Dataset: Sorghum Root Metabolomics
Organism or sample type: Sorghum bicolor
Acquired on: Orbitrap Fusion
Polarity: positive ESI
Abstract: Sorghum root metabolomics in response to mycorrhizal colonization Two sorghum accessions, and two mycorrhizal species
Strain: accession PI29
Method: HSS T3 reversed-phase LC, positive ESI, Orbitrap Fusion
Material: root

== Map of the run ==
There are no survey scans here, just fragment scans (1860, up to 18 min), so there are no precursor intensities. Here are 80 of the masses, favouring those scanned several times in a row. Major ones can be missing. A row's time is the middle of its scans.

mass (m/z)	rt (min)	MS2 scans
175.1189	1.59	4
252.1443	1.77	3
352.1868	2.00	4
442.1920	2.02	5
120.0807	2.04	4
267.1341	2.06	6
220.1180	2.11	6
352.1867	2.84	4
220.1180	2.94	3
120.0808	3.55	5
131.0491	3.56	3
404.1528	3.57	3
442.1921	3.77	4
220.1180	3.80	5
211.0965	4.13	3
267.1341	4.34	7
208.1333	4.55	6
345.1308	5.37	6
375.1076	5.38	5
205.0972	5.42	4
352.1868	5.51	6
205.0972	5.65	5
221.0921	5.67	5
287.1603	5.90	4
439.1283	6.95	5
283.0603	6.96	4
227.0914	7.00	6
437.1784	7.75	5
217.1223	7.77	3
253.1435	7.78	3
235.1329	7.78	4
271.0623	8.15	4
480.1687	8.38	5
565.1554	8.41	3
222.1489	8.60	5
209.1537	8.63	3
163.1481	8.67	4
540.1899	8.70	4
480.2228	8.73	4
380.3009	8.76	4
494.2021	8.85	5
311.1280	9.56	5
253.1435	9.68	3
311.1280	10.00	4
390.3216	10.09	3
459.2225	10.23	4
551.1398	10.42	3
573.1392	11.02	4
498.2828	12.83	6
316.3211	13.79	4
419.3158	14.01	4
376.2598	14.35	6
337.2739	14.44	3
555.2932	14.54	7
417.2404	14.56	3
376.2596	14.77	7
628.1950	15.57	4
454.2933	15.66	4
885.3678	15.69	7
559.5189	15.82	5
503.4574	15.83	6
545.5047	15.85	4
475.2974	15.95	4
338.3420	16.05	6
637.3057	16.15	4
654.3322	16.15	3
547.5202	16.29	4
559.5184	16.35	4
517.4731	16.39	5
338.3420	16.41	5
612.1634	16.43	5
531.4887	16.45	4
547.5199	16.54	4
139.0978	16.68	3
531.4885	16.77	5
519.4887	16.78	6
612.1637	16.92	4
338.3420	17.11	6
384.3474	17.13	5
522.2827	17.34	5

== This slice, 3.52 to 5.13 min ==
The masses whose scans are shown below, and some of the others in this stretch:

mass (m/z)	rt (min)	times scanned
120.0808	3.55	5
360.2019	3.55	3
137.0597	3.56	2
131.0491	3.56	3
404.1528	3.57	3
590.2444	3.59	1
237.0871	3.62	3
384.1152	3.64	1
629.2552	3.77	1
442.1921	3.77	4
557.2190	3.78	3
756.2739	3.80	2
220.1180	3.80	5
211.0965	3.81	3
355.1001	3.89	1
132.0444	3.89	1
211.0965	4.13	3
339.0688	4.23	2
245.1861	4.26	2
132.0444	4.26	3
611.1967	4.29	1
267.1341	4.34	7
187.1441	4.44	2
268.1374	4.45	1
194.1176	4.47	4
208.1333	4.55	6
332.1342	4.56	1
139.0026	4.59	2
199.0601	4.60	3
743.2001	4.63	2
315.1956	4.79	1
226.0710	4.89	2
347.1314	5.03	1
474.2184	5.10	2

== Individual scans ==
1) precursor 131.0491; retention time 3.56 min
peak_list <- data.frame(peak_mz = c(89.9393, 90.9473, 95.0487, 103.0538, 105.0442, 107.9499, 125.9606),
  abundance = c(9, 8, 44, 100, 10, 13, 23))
Ion formula C9H7O+; adduct and structure open. (p = 1.00).
Peak assignments:
- 103.0538 C8H7+ loss of CO

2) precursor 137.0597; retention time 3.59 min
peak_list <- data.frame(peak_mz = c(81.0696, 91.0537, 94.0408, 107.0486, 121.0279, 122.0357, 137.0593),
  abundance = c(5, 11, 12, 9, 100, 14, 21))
Ion C8H9O2+, likely [M+H]+ of C8H8O2; structure open. (p = 1.00).
Ranked candidates for C8H8O2 [M+H]+:
- 4-Hydroxyphenylacetaldehyde, O=CCc1ccc(O)cc1 (0.14)
- 2'-Hydroxyacetophenone, CC(=O)c1ccccc1O (0.03)
- 2-Methoxybenzaldehyde, COc1ccccc1C=O (0.03)
- none of these (0.80)
Peak assignments:
- 137.0593 C8H9O2+ (precursor)
- 122.0357 C7H6O2+•
- 121.0279 C7H5O2+ loss of CH4
- 107.0486 C7H7O+ loss of CH2O
- 94.0408 C6H6O+•
- 91.0537 C7H7+ loss of CH2O2
- 81.0696 C6H9+ loss of C2O2

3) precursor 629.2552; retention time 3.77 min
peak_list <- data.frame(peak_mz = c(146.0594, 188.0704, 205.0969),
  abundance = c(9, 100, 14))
Tentative formulas, best first: C28H41N2O14+, score 0.57. Under C28H41N2O14+: assigned product ions: 205.0969 C11H13N2O2+, 188.0704 C11H10NO2+, 146.0594 C9H8NO+.

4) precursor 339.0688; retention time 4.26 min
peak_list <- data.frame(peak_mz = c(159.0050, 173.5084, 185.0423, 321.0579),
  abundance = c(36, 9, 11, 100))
Ion C13H16NaO9+, likely [M+Na]+ of C13H16O9; structure open. (p = 0.99).
Peak assignments:
- 321.0579 C13H14NaO8+ loss of H2O
- 185.0423 C6H10NaO5+ loss of C7H6O4
- 159.0050 C7H4NaO3+ loss of C6H12O6

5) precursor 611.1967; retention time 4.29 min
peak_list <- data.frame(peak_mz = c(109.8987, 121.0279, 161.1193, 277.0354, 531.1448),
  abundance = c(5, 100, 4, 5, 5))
Tentative composition C28H35O15+. (p = 0.90).
Peak assignments:
- 121.0279 C7H5O2+

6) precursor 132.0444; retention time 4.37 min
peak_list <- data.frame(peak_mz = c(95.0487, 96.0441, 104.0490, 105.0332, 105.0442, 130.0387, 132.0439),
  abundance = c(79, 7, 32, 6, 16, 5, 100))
Ion C8H6NO+, likely [M+H]+ of C8H5NO; structure open.

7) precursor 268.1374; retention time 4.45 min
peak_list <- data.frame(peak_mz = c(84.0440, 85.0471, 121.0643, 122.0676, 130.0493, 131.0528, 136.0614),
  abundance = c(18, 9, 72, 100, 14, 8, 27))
Tentatively gamma-glutamyltyramine, NC(CCC(=O)NCCc1ccc(O)cc1)C(=O)O (C13H18N2O4, [M+H]+). (p = 0.66) Class: Carboxylic acids and derivatives. The selected precursor is its M+1 isotope peak.

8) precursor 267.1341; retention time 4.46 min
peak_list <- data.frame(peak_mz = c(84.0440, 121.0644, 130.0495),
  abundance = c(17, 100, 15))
Tentatively gamma-glutamyltyramine, NC(CCC(=O)NCCc1ccc(O)cc1)C(=O)O or a related isomer (C13H18N2O4, [M+H]+). (p = 0.53). Class: Carboxylic acids and derivatives.
Ranked candidates for C13H18N2O4 [M+H]+:
- gamma-glutamyltyramine, NC(CCC(=O)NCCc1ccc(O)cc1)C(=O)O (0.41)
- NC(=O)CCC(NCCc1ccc(O)cc1)C(=O)O (0.03)
- none of these (0.56)
Peak assignments:
- 130.0495 C5H8NO3+ loss of C8H11NO
- 121.0644 C8H9O+ loss of C5H10N2O3
- 84.0440 C4H6NO+ loss of C9H13NO3

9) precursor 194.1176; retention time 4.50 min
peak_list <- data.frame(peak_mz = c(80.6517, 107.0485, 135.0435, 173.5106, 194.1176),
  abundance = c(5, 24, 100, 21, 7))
Ion formula C11H16NO2+; adduct and structure open. (p = 0.99).
Peak assignments:
- 194.1176 C11H16NO2+ (precursor)
- 135.0435 C8H7O2+ loss of C3H9N
- 107.0485 C7H7O+ loss of C4H9NO

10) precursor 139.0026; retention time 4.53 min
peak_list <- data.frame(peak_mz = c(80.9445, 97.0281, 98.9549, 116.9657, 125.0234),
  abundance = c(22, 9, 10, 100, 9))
Reads as inorganic or metal-containing ion. (p = 0.80)

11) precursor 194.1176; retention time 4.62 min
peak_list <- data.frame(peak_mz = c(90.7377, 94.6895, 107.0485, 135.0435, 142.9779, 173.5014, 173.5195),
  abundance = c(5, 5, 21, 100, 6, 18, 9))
Ion formula C11H16NO2+; adduct and structure open. (p = 0.99).
Peak assignments:
- 135.0435 C8H7O2+ loss of C3H9N
- 107.0485 C7H7O+ loss of C4H9NO

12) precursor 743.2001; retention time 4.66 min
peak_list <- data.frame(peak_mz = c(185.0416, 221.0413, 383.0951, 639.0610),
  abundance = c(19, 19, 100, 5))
Tentative composition C30H40NaO20+. (p = 0.90).
Peak assignments:
- 383.0951 C17H19O10+
- 221.0413 C9H10NaO5+
- 185.0416 C6H10NaO5+

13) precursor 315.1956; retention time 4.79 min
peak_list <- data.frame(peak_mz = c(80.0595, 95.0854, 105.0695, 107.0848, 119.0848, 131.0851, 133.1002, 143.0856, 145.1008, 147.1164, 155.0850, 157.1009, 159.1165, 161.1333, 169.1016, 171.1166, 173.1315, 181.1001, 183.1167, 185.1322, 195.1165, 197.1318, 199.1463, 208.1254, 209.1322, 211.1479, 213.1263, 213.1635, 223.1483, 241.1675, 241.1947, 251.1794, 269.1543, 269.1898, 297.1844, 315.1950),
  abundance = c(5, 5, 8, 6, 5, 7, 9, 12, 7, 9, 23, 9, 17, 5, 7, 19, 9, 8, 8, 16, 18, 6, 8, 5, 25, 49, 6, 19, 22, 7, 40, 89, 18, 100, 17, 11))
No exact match. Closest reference: 4-hydroxy-6-(hydroxymethyl)-10-methyl-3-methylidene-3a,4,5,8,9,11a-hexahydrocyclodeca[b]furan-2-one, C=C1C(=O)OC2C=C(C)CCC=C(CO)CC(O)C12 ([M+H-H2O]+ 247.1329), shifted by +68.0626 (+C5H8). Ion formula C20H27O3+. The formula is firmer than the structure.
Peak assignments:
- 315.1950 C20H27O3+ (precursor)
- 297.1844 C20H25O2+ loss of H2O
- 269.1898 C19H25O+ loss of CH2O2
- 251.1794 C19H23+ loss of CH2O2 + H2O
- 241.1947 C18H25+ loss of C2H2O3
- 223.1483 C17H19+ loss of C3H8O3
- 213.1635 C16H21+ loss of C4H6O3
- 211.1479 C16H19+ loss of C4H8O3
- 209.1322 C16H17+ loss of C4H10O3
- 197.1318 C15H17+ loss of C5H10O3
- 185.1322 C14H17+ loss of C6H10O3
- 183.1167 C14H15+ loss of C6H12O3
- 181.1001 C14H13+ loss of C6H14O3
- 173.1315 C13H17+ loss of C7H10O3
- 171.1166 C13H15+ loss of C7H12O3
- 159.1165 C12H15+ loss of C8H12O3
- 157.1009 C12H13+ loss of C8H14O3
- 155.0850 C12H11+ loss of C8H16O3
- 147.1164 C11H15+ loss of C9H12O3
- 145.1008 C11H13+ loss of C9H14O3
- 143.0856 C11H11+ loss of C9H16O3
- 131.0851 C10H11+ loss of C10H16O3
- 105.0695 C8H9+

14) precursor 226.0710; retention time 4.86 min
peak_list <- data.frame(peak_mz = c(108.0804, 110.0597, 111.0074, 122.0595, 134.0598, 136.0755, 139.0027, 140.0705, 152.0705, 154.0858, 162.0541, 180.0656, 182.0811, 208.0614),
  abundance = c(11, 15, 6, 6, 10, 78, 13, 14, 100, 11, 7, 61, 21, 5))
Ion C10H12NO5+, likely [M+H]+ of C10H11NO5; structure open. (p = 0.90).
Peak assignments:
- 182.0811 C9H12NO3+ loss of CO2
- 180.0656 C9H10NO3+ loss of CH2O2
- 162.0541 C9H8NO2+ loss of CH2O2 + H2O
- 154.0858 C8H12NO2+ loss of C2O3
- 152.0705 C8H10NO2+ loss of C2H2O3
- 140.0705 C7H10NO2+ loss of C3H2O3
- 136.0755 C8H10NO+ loss of C2H2O4
- 134.0598 C8H8NO+ loss of C2H4O4
- 122.0595 C7H8NO+ loss of C3H4O4
- 111.0074 C5H3O3+ loss of C5H9NO2
- 110.0597 C6H8NO+ loss of C4H4O4
- 108.0804 C7H10N+ loss of C3H2O5

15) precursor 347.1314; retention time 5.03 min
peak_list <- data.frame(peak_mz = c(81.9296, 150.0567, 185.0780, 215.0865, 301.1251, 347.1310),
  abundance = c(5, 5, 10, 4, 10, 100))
Tentative composition C13H24NaO9+. (p = 0.50).
Peak assignments:
- 347.1310 C13H24NaO9+ (precursor)
- 301.1251 C12H22NaO7+ loss of CH2O2
- 185.0780 C7H14NaO4+ loss of C6H10O5

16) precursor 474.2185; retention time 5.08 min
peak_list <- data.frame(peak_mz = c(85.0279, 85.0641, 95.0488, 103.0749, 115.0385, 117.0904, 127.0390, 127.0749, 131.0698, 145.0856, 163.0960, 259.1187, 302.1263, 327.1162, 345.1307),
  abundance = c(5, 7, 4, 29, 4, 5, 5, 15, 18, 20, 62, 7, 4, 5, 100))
Ion C18H36NO13+, likely [M+NH4]+ of C18H32O13; structure open. (p = 0.96).
Peak assignments:
- 163.0960 C7H15O4+
- 145.0856 C7H13O3+
- 131.0698 C6H11O3+
- 127.0749 C7H11O2+
- 127.0390 C6H7O3+
- 117.0904 C6H13O2+
- 115.0385 C5H7O3+
- 103.0749 C5H11O2+
- 95.0488 C6H7O+
- 85.0641 C5H9O+
- 85.0279 C4H5O2+

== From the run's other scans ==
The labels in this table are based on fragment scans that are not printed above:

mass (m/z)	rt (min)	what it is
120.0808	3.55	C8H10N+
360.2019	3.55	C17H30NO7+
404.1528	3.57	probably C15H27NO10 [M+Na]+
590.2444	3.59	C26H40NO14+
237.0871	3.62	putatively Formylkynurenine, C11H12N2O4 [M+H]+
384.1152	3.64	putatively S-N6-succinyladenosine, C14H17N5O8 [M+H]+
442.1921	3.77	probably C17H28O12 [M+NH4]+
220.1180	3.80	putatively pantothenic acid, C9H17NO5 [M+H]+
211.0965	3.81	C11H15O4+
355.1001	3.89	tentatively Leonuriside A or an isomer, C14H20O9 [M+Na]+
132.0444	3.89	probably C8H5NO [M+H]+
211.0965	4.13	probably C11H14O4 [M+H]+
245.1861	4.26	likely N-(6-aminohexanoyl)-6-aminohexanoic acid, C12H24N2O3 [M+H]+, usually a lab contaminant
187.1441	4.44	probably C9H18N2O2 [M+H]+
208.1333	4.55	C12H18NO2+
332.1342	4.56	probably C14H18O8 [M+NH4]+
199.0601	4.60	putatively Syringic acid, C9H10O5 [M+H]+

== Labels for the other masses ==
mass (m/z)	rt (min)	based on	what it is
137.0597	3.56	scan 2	probably C8H8O2 [M+H]+
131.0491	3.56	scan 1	C9H7O+
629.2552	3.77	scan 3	unassigned
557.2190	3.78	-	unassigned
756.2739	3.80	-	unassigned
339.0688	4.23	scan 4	probably C13H16O9 [M+Na]+
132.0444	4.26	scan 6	probably C8H5NO [M+H]+
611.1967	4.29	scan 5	tentatively C28H35O15+
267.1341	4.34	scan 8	tentatively gamma-glutamyltyramine or an isomer, C13H18N2O4 [M+H]+
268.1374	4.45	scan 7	perhaps an isotope peak of C13H19N2O4+
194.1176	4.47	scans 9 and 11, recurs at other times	C11H16NO2+ (perhaps background, or a peak's tail)
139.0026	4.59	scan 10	probably an inorganic or metal-containing ion
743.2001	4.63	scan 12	tentatively C30H40NaO20+
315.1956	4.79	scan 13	C20H27O3+
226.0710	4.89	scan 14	probably C10H11NO5 [M+H]+
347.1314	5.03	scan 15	tentatively C13H24NaO9+
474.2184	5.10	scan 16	probably C18H32O13 [M+NH4]+